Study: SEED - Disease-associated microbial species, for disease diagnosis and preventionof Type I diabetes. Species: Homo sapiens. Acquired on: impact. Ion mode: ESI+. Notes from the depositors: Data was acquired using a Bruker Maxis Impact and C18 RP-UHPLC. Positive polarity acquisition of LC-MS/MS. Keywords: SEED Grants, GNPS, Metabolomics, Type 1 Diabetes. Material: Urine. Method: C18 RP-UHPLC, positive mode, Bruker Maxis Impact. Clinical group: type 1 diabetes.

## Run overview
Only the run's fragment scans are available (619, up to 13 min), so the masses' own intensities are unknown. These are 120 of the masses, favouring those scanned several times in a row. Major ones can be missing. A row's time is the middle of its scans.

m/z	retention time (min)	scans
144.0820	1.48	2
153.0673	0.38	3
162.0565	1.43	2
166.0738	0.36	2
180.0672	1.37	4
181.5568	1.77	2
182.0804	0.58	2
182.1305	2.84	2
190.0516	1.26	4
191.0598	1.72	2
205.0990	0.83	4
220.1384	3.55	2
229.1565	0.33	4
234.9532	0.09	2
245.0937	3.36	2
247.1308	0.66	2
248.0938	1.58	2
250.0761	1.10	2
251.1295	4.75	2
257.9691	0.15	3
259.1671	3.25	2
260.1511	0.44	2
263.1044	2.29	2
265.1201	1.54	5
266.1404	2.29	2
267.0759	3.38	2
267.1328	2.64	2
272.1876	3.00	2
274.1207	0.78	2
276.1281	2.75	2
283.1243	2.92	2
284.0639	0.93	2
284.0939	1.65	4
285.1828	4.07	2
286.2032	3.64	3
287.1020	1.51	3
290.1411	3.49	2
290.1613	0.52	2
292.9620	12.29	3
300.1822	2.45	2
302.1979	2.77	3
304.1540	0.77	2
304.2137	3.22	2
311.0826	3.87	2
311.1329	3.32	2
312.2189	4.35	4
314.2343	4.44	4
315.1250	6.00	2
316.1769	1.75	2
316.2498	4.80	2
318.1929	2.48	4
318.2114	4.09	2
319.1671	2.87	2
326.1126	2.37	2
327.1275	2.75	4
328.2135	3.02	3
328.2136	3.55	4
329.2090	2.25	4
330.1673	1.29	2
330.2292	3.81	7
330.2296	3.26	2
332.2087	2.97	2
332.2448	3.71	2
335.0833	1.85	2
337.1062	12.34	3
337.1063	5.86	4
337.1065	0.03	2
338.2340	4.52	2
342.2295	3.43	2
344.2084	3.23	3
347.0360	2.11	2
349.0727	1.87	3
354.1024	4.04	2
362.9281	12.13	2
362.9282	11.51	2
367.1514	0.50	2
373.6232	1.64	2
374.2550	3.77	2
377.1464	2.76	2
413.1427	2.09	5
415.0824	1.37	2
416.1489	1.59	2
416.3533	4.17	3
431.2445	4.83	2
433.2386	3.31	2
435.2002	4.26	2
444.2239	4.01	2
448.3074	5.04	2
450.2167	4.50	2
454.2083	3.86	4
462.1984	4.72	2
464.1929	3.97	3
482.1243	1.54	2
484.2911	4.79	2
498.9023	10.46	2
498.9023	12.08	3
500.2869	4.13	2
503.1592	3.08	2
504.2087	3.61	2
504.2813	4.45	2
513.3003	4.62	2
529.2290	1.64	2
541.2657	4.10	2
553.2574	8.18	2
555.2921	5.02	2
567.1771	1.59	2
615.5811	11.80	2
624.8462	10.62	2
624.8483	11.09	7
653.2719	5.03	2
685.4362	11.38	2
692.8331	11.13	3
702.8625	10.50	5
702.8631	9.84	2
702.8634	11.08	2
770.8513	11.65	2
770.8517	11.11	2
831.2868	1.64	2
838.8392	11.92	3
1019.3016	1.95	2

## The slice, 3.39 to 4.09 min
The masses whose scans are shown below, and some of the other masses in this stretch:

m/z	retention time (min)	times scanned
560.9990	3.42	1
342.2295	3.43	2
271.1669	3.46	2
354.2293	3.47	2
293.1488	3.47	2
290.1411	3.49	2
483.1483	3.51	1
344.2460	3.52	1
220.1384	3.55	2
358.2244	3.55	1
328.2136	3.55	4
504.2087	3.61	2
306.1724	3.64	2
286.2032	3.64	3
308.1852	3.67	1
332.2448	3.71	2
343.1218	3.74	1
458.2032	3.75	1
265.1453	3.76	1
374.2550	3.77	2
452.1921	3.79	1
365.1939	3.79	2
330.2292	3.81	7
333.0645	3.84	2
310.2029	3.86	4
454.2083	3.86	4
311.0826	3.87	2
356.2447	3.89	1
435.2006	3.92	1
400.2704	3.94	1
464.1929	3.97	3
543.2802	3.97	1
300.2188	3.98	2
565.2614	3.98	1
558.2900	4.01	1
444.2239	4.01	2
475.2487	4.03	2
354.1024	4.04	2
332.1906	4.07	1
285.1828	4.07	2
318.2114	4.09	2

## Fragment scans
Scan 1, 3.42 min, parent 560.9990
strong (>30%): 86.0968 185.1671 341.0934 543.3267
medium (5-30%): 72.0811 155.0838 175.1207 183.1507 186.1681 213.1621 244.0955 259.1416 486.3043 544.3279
Low-mass fragments fit 86.0968 C5H12N+, 72.0811 C4H10N+. Commonly read as 86.0968 (leucine or isoleucine immonium), though other structures fit. No formula scored well. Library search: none.

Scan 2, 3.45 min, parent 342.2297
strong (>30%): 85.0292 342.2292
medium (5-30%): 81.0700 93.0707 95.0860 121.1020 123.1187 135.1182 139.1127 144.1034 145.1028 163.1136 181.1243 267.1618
Lipid: CAR 11:2;O (C18H31NO5, [M+H]+).
Peaks: 81.0700 C6H9+; 85.0292 C4H5O2+; 93.0707 C7H9+; 95.0860 C7H11+; 121.1020 C9H13+; 123.1187 C9H15+; 135.1182 C10H15+; 139.1127 C9H15O+; 144.1034 C7H14NO2+ (C11H18O3 lost); 145.1028 C11H13+; 163.1136 C11H15O+ (C7H17NO4 lost); 181.1243 C11H17O2+ (C7H15NO3 lost); 267.1618 C15H23O4+ (C3H9NO lost); 342.2292 C18H32NO5+ precursor

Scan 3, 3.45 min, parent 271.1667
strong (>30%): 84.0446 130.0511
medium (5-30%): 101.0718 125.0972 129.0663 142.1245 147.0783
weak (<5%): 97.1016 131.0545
C13H23N2O4+; most likely C13H22N2O4 as [M+H]+. No structure assigned. Class: Carboxylic acids and derivatives.
Peaks: 84.0446 C4H6NO+ (C9H17NO3 lost); 97.1016 C7H13+ (C6H10N2O4 lost); 101.0718 C4H9N2O+ (C9H14O3 lost); 125.0972 C8H13O+ (C5H10N2O3 lost); 129.0663 C5H9N2O2+ (C8H14O2 lost); 130.0511 C5H8NO3+ (C8H15NO lost); 142.1245 C8H16NO+ (C5H7NO3 lost); 147.0783 C5H11N2O3+ (C8H12O lost)

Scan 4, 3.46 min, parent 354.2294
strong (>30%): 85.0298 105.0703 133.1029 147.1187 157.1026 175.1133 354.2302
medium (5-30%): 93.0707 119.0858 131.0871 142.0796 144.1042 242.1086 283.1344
acylcarnitine; CAR 12:3;O; C19H31NO5; [M+H]+. The places of the oxygens and of any double bond are not determined.
Peaks: 85.0298 C4H5O2+; 93.0707 C7H9+; 105.0703 C8H9+; 119.0858 C9H11+; 131.0871 C10H11+; 133.1029 C10H13+; 142.0796 C11H10+•; 147.1187 C11H15+; 157.1026 C12H13+; 175.1133 C12H15O+ (C7H17NO4 lost); 354.2302 C19H32NO5+ precursor

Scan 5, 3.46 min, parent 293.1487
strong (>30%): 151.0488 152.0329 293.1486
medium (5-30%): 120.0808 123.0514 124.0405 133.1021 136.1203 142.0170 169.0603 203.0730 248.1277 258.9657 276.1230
Elutes with scan 3, and the two masses fit one molecule, C13H22N2O4, as [M+H]+ there and [M+Na]+ here. The ion is then C13H22N2NaO4+.
Peaks: 120.0808 C8H10N+ (C5H12NNaO4 lost); 124.0405 C6H6NO2+ (C7H16NNaO2 lost); 133.1021 C10H13+ (C3H9N2NaO4 lost); 151.0488 C5H8N2NaO2+ (C8H14O2 lost); 152.0329 C5H7NNaO3+ (C8H15NO lost); 169.0603 C5H10N2NaO3+ (C8H12O lost); 248.1277 C12H19NNaO3+ (CH3NO lost); 276.1230 C13H19NNaO4+ (NH3 lost); 293.1486 C13H22N2NaO4+ precursor

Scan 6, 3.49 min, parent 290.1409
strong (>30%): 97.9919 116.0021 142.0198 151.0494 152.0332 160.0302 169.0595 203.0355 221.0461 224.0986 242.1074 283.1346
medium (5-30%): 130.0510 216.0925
Low-mass fragments fit 130.0510 C5H8NO3+. No formula scored well. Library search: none.

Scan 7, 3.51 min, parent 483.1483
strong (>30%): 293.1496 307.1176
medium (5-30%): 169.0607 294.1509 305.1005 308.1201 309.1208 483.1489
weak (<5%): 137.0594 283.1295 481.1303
Ion formula probably C20H28NaO12+.
Peaks: 137.0594 C6H10NaO2+; 305.1005 C14H18NaO6+ (C6H10O6 lost); 307.1176 C14H20NaO6+ (C6H8O6 lost); 483.1489 C20H28NaO12+ precursor

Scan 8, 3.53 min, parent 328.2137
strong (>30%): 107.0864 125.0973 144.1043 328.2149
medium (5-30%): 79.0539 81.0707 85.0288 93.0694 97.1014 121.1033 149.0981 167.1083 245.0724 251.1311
[M+H]+ of CAR 10:2;O, C17H29NO5 (rule-based lipid annotation).
Peaks: 79.0539 C6H7+; 81.0707 C6H9+; 85.0288 C4H5O2+; 97.1014 C7H13+; 107.0864 C8H11+; 125.0973 C8H13O+; 149.0981 C10H13O+ (C7H17NO4 lost); 167.1083 C10H15O2+ (C7H15NO3 lost); 251.1311 C14H19O4+; 328.2149 C17H30NO5+ precursor

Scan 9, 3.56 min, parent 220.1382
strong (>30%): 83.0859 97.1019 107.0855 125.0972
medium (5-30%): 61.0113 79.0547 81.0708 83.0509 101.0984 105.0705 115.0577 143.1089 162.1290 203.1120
Ion formula probably C10H22NO2S+. This spectrum alone may not be enough to confirm it.
Peaks: 61.0113 C2H5S+ (C8H17NO2 lost); 79.0547 C6H7+; 81.0708 C6H9+; 83.0859 C6H11+ (C4H11NO2S lost); 97.1019 C7H13+ (C3H9NO2S lost); 105.0705 C8H9+; 107.0855 C8H11+; 115.0577 C6H11S+ (C4H11NO2 lost); 125.0972 C8H13O+; 143.1089 C8H15O2+ (C2H7NS lost); 203.1120 C10H19O2S+ (NH3 lost)

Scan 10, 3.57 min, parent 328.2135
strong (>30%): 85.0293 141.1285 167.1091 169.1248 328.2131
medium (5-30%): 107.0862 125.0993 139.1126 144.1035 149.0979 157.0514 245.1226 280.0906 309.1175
Level 3: CAR 10:2;O | C17H29NO5 | [M+H]+. The places of the oxygens and of any double bond are not determined.
Peaks: 85.0293 C4H5O2+; 107.0862 C8H11+; 139.1126 C9H15O+ (C8H15NO4 lost); 141.1285 C9H17O+ (C8H13NO4 lost); 144.1035 C7H14NO2+ (C10H16O3 lost); 149.0979 C10H13O+ (C7H17NO4 lost); 157.0514 C7H9O4+ (C10H21NO lost); 167.1091 C10H15O2+ (C7H15NO3 lost); 169.1248 C10H17O2+ (C7H13NO3 lost); 328.2131 C17H30NO5+ precursor

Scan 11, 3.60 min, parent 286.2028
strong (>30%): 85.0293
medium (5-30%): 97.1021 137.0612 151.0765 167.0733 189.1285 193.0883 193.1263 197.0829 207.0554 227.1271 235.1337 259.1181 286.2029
Ion formula C15H28NO4+; adduct and structure open. Class: Fatty Acyls.
Peaks: 85.0293 C4H5O2+; 97.1021 C7H13+ (C8H15NO4 lost); 137.0612 C8H9O2+; 151.0765 C9H11O2+; 189.1285 C13H17O+; 286.2029 C15H28NO4+ precursor

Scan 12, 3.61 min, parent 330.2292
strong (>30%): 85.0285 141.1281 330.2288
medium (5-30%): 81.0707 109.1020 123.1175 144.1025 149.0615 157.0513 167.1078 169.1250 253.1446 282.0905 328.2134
[M+H]+ of CAR 10:1;O, C17H31NO5 (rule-based lipid annotation). Only the carbons, unsaturation and extra oxygens of the chain are known.
Peaks: 81.0707 C6H9+; 85.0285 C4H5O2+; 109.1020 C8H13+; 123.1175 C9H15+; 141.1281 C9H17O+ (C8H15NO4 lost); 144.1025 C7H14NO2+ (C10H18O3 lost); 149.0615 C9H9O2+; 157.0513 C7H9O4+ (C10H23NO lost); 167.1078 C10H15O2+ (C7H17NO3 lost); 253.1446 C14H21O4+; 330.2288 C17H32NO5+ precursor

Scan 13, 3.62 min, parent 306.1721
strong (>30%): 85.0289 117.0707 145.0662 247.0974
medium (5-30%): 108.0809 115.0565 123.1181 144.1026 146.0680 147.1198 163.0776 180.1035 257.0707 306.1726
Ion formula C17H24NO4+; adduct and structure open.
Peaks: 85.0289 C4H5O2+; 108.0809 C7H10N+ (C10H14O4 lost); 117.0707 C9H9+ (C8H15NO4 lost); 123.1181 C9H15+ (C8H9NO4 lost); 144.1026 C7H14NO2+ (C10H10O2 lost); 145.0662 C10H9O+ (C7H15NO3 lost); 163.0776 C10H11O2+ (C7H13NO2 lost); 180.1035 C10H14NO2+ (C7H10O2 lost); 247.0974 C14H15O4+ (C3H9N lost); 306.1726 C17H24NO4+ precursor

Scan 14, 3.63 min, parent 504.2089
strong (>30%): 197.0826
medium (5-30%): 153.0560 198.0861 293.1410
C22H34NO12+; most likely C22H30O12 as [M+NH4]+. No structure assigned.
Peaks: 153.0560 C8H9O3+; 197.0826 C10H13O4+; 293.1410 C16H21O5+

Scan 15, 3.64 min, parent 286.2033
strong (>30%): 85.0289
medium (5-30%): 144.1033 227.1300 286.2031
Ion formula C15H28NO4+; adduct and structure open. Class: Fatty Acyls.
Peaks: 85.0289 C4H5O2+; 144.1033 C7H14NO2+ (C8H14O2 lost); 227.1300 C12H19O4+ (C3H9N lost); 286.2031 C15H28NO4+ precursor

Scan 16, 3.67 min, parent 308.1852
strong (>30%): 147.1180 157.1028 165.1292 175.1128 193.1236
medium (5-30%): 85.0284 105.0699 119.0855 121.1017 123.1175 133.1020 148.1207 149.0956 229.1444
Low-mass fragments fit 165.1292 C11H17O+, 157.1028 C12H13+, 147.1180 C11H15+, 133.1020 C10H13+, 123.1175 C9H15+, 121.1017 C9H13+, 85.0284 C4H5O2+. No formula scored well. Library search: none.

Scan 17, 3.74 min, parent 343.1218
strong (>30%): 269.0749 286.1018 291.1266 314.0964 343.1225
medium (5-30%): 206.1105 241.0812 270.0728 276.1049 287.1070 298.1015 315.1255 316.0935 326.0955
Precursor loses NH3 to 326.0955, CO to 315.1255, CH3NO to 298.1015. No formula scored well. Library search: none.

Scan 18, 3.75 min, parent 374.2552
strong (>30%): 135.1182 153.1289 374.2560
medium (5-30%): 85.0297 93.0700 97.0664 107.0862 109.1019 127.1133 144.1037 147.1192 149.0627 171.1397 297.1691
C19H36NO6+; most likely C19H35NO6 as [M+H]+. No structure assigned.
Ranked candidates for C19H35NO6 [M+H]+: 0.12 CCCCCC(O)C1CCC(CC(=O)OC(CC(=O)[O-])C[N+](C)(C)C)O1 (in silico); 0.88 not listed
Peaks: 85.0297 C4H5O2+; 93.0700 C7H9+; 97.0664 C6H9O+; 107.0862 C8H11+; 109.1019 C8H13+; 127.1133 C8H15O+; 135.1182 C10H15+; 144.1037 C7H14NO2+; 153.1289 C10H17O+; 171.1397 C10H19O2+; 374.2560 C19H36NO6+ precursor

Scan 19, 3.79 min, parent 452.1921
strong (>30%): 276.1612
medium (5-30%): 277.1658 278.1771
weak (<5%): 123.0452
C22H30NO9+; most likely C22H29NO9 as [M+H]+. No structure assigned. Class: Organooxygen compounds.
Peaks: 123.0452 C7H7O2+; 276.1612 C16H22NO3+ (C6H8O6 lost); 278.1771 C16H24NO3+ (C6H6O6 lost)

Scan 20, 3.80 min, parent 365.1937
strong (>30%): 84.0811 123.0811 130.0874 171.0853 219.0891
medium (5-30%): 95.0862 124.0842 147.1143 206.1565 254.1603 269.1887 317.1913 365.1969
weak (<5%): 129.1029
C16H33N2O3S2+; most likely C16H32N2O3S2 as [M+H]+. No structure assigned. Class: Carboxylic acids and derivatives.
Ranked candidates for C16H32N2O3S2 [M+H]+: 0.18 CSCCC(CCCCC(=O)NCCCCC(N)C(=O)O)SC (in silico); 0.82 not listed
Peaks: 84.0811 C5H10N+; 95.0862 C7H11+; 123.0811 C8H11O+; 129.1029 C6H13N2O+; 130.0874 C6H12NO2+; 147.1143 C6H15N2O2+; 171.0853 C9H15OS+ (C7H18N2O2S lost); 206.1565 C13H20NO+; 219.0891 C10H19OS2+ (C6H14N2O2 lost); 254.1603 C14H24NOS+; 269.1887 C14H25N2O3+; 317.1913 C15H29N2O3S+ (CH4S lost); 365.1969 C16H33N2O3S2+ precursor

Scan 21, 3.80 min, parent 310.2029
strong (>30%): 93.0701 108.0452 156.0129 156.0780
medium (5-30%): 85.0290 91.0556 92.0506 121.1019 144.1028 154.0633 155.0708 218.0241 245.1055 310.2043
Ion formula C17H28NO4+; adduct and structure open. Class: Fatty Acyls. This scan alone may not settle the call.
Peaks: 85.0290 C4H5O2+; 91.0556 C7H7+; 92.0506 C6H6N+; 93.0701 C7H9+; 108.0452 C6H6NO+; 121.1019 C9H13+ (C8H15NO4 lost); 144.1028 C7H14NO2+ (C10H14O2 lost); 155.0708 C8H11O3+ (C9H17NO lost); 310.2043 C17H28NO4+ precursor

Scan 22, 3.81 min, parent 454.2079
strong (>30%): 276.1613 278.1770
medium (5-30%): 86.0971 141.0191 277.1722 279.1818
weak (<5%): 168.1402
C22H32NO9+; most likely C22H31NO9 as [M+H]+. No structure assigned. Class: Organooxygen compounds. This scan alone may not settle the call.
Ranked candidates for C22H31NO9 [M+H]+: 0.11 O=C(O)C1OC(Oc2cc(CCCCC(=O)N3CCCCC3)ccc2O)C(O)C(O)C1O (in silico); 0.09 O=C(O)C1OC(Oc2ccc(CCCCC(=O)N3CCCCC3)cc2O)C(O)C(O)C1O (in silico); 0.80 not listed
Peaks: 86.0971 C5H12N+; 141.0191 C6H5O4+; 168.1402 C10H18NO+; 276.1613 C16H22NO3+ (C6H10O6 lost); 278.1770 C16H24NO3+ (C6H8O6 lost)

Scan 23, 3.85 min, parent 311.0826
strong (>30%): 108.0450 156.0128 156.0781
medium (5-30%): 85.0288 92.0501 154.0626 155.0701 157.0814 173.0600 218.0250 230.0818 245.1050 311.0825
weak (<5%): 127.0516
[M+H]+ of C12H14N4O4S, probably Sulfadimethoxine, COc1cc(NS(=O)(=O)c2ccc(N)cc2)nc(OC)n1. Class: Benzene and substituted derivatives.
Ranked candidates for C12H14N4O4S [M+H]+: 0.79 Sulfadimethoxine, COc1cc(NS(=O)(=O)c2ccc(N)cc2)nc(OC)n1; 0.09 sulphamoprine, COc1cc(OC)nc(NS(=O)(=O)c2ccc(N)cc2)n1; 0.05 Sulfadoxine, COc1ncnc(NS(=O)(=O)c2ccc(N)cc2)c1OC; 0.07 not listed
Peaks: 85.0288 C4H5O2+; 92.0501 C6H6N+ from *c1ccc(N)cc1; 108.0450 C6H6NO+; 127.0516 C5H7N2O2+ (C7H8N2O2S lost); 154.0626 C6H8N3O2+ from *Nc1cc(OC)nc(OC)n1; 156.0128 C6H6NO2S+ from *S(=O)(=O)c1ccc(N)cc1; 156.0781 C6H10N3O2+ from *Nc1cc(OC)nc(OC)n1; 218.0250 C6H8N3O4S+ from *S(=O)(=O)Nc1cc(OC)nc(OC)n1; 245.1050 C12H13N4O2+ (H2O2S lost); 311.0825 C12H15N4O4S+ precursor

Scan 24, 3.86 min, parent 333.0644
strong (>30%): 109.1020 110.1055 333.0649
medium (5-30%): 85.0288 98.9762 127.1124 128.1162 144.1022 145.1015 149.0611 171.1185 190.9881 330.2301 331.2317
Elutes with scan 23, and together they fit one molecule, C12H14N4O4S, as [M+H]+ there and [M+Na]+ here. [M+Na]+ of C12H14N4O4S, probably Sulfadimethoxine, COc1cc(NS(=O)(=O)c2ccc(N)cc2)nc(OC)n1. Class: Benzene and substituted derivatives. This ion alone may not settle the call.
Peaks: 85.0288 C4H5O2+; 98.9762 H3O4S+; 109.1020 C8H13+; 149.0611 C9H9O2+ (C3H5N4NaO2S lost); 333.0649 C12H14N4NaO4S+ precursor

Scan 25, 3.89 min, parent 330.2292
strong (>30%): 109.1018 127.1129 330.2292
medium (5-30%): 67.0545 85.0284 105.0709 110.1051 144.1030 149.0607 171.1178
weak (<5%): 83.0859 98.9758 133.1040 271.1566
Ion formula C17H32NO5+; adduct and structure open.
Peaks: 67.0545 C5H7+; 83.0859 C6H11+; 85.0284 C4H5O2+; 105.0709 C8H9+; 109.1018 C8H13+; 127.1129 C8H15O+; 144.1030 C7H14NO2+ (C10H18O3 lost); 149.0607 C9H9O2+; 171.1178 C13H15+; 271.1566 C14H23O5+ (C3H9N lost); 330.2292 C17H32NO5+ precursor

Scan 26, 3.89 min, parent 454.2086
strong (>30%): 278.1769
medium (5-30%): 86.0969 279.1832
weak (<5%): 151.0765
C22H32NO9+; most likely C22H31NO9 as [M+H]+. No structure assigned. Class: Organooxygen compounds.
Ranked candidates for C22H31NO9 [M+H]+: 0.12 O=C(O)C1OC(Oc2cc(CCCCC(=O)N3CCCCC3)ccc2O)C(O)C(O)C1O (in silico); 0.10 O=C(O)C1OC(Oc2ccc(CCCCC(=O)N3CCCCC3)cc2O)C(O)C(O)C1O (in silico); 0.78 not listed
Peaks: 86.0969 C5H12N+; 151.0765 C9H11O2+; 278.1769 C16H24NO3+ (C6H8O6 lost)

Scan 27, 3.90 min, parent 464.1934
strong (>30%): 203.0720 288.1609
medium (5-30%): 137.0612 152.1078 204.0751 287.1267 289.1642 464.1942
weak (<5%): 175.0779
C23H30NO9+; most likely C23H29NO9 as [M+H]+. No structure assigned. Class: Organooxygen compounds.
Ranked candidates for C23H29NO9 [M+H]+: 0.21 COc1cc(C=CC=CC(=O)N2CCCCC2)ccc1OC1OC(C(=O)O)C(O)C(O)C1O (in silico); 0.03 COc1ccc(C=CC=CC(=O)N2CCCCC2)cc1OC1OC(C(=O)O)C(O)C(O)C1O (in silico); 0.76 not listed
Peaks: 137.0612 C8H9O2+; 152.1078 C9H14NO+; 175.0779 C11H11O2+; 203.0720 C12H11O3+; 288.1609 C17H22NO3+ (C6H8O6 lost); 464.1942 C23H30NO9+ precursor

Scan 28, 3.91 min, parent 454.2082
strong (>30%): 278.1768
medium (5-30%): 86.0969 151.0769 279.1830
C22H32NO9+; most likely C22H31NO9 as [M+H]+. No structure assigned. Class: Organooxygen compounds.
Ranked candidates for C22H31NO9 [M+H]+: 0.12 O=C(O)C1OC(Oc2cc(CCCCC(=O)N3CCCCC3)ccc2O)C(O)C(O)C1O (in silico); 0.10 O=C(O)C1OC(Oc2ccc(CCCCC(=O)N3CCCCC3)cc2O)C(O)C(O)C1O (in silico); 0.78 not listed
Peaks: 86.0969 C5H12N+; 151.0769 C9H11O2+; 278.1768 C16H24NO3+ (C6H8O6 lost)

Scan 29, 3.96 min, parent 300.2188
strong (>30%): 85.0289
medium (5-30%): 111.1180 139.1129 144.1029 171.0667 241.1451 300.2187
acylcarnitine; CAR 9:1; C16H29NO4; [M+H]+. Double-bond position and branching are not determined.
Peaks: 85.0289 C4H5O2+; 111.1180 C8H15+ (C8H15NO4 lost); 139.1129 C9H15O+ (C7H15NO3 lost); 144.1029 C7H14NO2+ (C9H16O2 lost); 171.0667 C8H11O4+ (C8H19N lost); 241.1451 C13H21O4+ (C3H9N lost); 300.2187 C16H30NO4+ precursor

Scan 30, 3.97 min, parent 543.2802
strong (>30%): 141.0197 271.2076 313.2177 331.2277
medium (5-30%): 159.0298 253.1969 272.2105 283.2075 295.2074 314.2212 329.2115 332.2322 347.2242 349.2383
C27H43O11+; most likely C27H42O11 as [M+H]+. No structure assigned. Class: Steroids and steroid derivatives.
Ranked candidates for C27H42O11 [M+H]+: 0.23 CC12CCC(OC3OC(C(=O)O)C(O)C(O)C3O)CC1CCC1C2C(=O)CC2(C)C1CCC2(O)C(O)CO; 0.13 Cortolone-3-glucuronide, CC12CC(OC3OC(C(=O)O)C(O)C(O)C3O)CCC1CCC1C2C(=O)CC2(C)C1CCC2(O)C(O)CO; 0.05 CC12CCC(O)CC1CCC1C2C(O)CC2(C)C1CCC2(O)C(=O)COC1OC(C(=O)O)C(O)C(O)C1O; 0.59 not listed
Peaks: 141.0197 C6H5O4+; 159.0298 C6H7O5+; 253.1969 C19H25+; 271.2076 C19H27O+; 283.2075 C20H27O+; 295.2074 C21H27O+; 313.2177 C21H29O2+; 329.2115 C21H29O3+; 331.2277 C21H31O3+; 347.2242 C21H31O4+ (C6H12O7 lost); 349.2383 C21H33O4+ (C6H10O7 lost)

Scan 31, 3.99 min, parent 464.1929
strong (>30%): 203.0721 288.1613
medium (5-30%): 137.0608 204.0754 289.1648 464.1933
C23H30NO9+; most likely C23H29NO9 as [M+H]+. No structure assigned. Class: Organooxygen compounds.
Ranked candidates for C23H29NO9 [M+H]+: 0.21 COc1cc(C=CC=CC(=O)N2CCCCC2)ccc1OC1OC(C(=O)O)C(O)C(O)C1O (in silico); 0.03 COc1ccc(C=CC=CC(=O)N2CCCCC2)cc1OC1OC(C(=O)O)C(O)C(O)C1O (in silico); 0.76 not listed
Peaks: 137.0608 C8H9O2+; 203.0721 C12H11O3+; 288.1613 C17H22NO3+ (C6H8O6 lost); 464.1933 C23H30NO9+ precursor

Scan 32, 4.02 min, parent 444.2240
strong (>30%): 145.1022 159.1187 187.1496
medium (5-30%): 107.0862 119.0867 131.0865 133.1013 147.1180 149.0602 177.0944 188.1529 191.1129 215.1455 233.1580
C21H34NO9+; most likely C21H30O9 as [M+NH4]+. No structure assigned.
Peaks: 107.0862 C8H11+; 119.0867 C9H11+; 131.0865 C10H11+; 133.1013 C10H13+; 145.1022 C11H13+; 147.1180 C11H15+; 149.0602 C9H9O2+; 159.1187 C12H15+; 187.1496 C14H19+; 215.1455 C15H19O+

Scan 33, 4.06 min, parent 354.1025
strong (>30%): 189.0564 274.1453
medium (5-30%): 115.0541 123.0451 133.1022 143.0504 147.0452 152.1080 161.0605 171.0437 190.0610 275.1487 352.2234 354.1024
C16H20NO6S+; most likely C16H19NO6S as [M+H]+. No structure assigned.
Ranked candidates for C16H19NO6S [M+H]+: 0.08 O=C(C=CC=Cc1ccc(O)c(OS(=O)(=O)O)c1)N1CCCCC1 (in silico); 0.07 O=C(C=CC=Cc1ccc(OS(=O)(=O)O)c(O)c1)N1CCCCC1 (in silico); 0.85 not listed
Peaks: 115.0541 C9H7+; 123.0451 C7H7O2+; 133.1022 C10H13+; 143.0504 C10H7O+; 147.0452 C9H7O2+; 152.1080 C9H14NO+; 161.0605 C10H9O2+ (C6H11NO4S lost); 189.0564 C11H9O3+ (C5H11NO3S lost); 274.1453 C16H20NO3+ (SO3 lost); 354.1024 C16H20NO6S+ precursor

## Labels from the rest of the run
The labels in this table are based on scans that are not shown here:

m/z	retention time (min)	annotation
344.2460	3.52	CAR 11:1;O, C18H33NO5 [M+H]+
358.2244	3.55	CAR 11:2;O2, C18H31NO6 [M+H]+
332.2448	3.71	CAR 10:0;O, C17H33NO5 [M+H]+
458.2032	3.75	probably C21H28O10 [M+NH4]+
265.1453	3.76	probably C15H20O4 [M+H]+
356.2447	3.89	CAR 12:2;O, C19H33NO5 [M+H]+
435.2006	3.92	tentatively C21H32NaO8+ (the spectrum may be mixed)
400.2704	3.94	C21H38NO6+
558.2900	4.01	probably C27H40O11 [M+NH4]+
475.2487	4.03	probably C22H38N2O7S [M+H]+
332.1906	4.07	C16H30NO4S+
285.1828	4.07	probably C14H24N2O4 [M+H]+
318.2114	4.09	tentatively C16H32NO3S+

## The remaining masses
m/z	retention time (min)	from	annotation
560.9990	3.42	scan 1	unknown
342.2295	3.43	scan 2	CAR 11:2;O, C18H31NO5 [M+H]+
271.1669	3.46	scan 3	probably C13H22N2O4 [M+H]+
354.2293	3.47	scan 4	CAR 12:3;O, C19H31NO5 [M+H]+
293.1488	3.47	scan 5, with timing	probably [M+Na]+ of the molecule that gives 271.1669 (C13H22N2O4)
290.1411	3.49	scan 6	unknown
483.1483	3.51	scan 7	tentatively C20H28NaO12+
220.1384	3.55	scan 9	tentatively C10H22NO2S+
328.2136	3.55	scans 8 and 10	CAR 10:2;O, C17H29NO5 [M+H]+
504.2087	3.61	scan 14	probably C22H30O12 [M+NH4]+
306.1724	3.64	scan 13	C17H24NO4+
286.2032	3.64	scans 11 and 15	C15H28NO4+
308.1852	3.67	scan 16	unknown
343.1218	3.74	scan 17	unknown
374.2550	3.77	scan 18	probably C19H35NO6 [M+H]+
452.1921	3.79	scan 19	probably C22H29NO9 [M+H]+
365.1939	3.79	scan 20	probably C16H32N2O3S2 [M+H]+
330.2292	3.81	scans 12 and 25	CAR 10:1;O, C17H31NO5 [M+H]+
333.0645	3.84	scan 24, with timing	probably [M+Na]+ of the molecule that gives 311.0826 (likely Sulfadimethoxine), often an added standard
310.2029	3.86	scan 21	probably C17H28NO4+
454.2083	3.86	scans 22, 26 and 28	probably C22H31NO9 [M+H]+
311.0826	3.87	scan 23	likely Sulfadimethoxine, C12H14N4O4S [M+H]+, often an added standard
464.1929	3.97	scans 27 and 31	probably C23H29NO9 [M+H]+
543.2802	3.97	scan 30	probably C27H42O11 [M+H]+
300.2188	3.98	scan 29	CAR 9:1, C16H29NO4 [M+H]+
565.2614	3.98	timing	probably [M+Na]+ of the molecule that gives 543.2802 (C27H42O11)
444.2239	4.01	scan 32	probably C21H30O9 [M+NH4]+
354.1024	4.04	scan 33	probably C16H19NO6S [M+H]+

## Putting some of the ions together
- At 3.46 min, 2 masses probably come from one molecule, C13H22N2O4: 271.1669 [M+H]+ and 293.1488 [M+Na]+.
- At 3.87 min, 2 masses probably come from one molecule, likely Sulfadimethoxine (C12H14N4O4S), often an added standard: 311.0826 [M+H]+ and 333.0645 [M+Na]+.
- At 3.97 min, 2 masses probably come from one molecule, C27H42O11: 543.2802 [M+H]+ and 565.2614 [M+Na]+.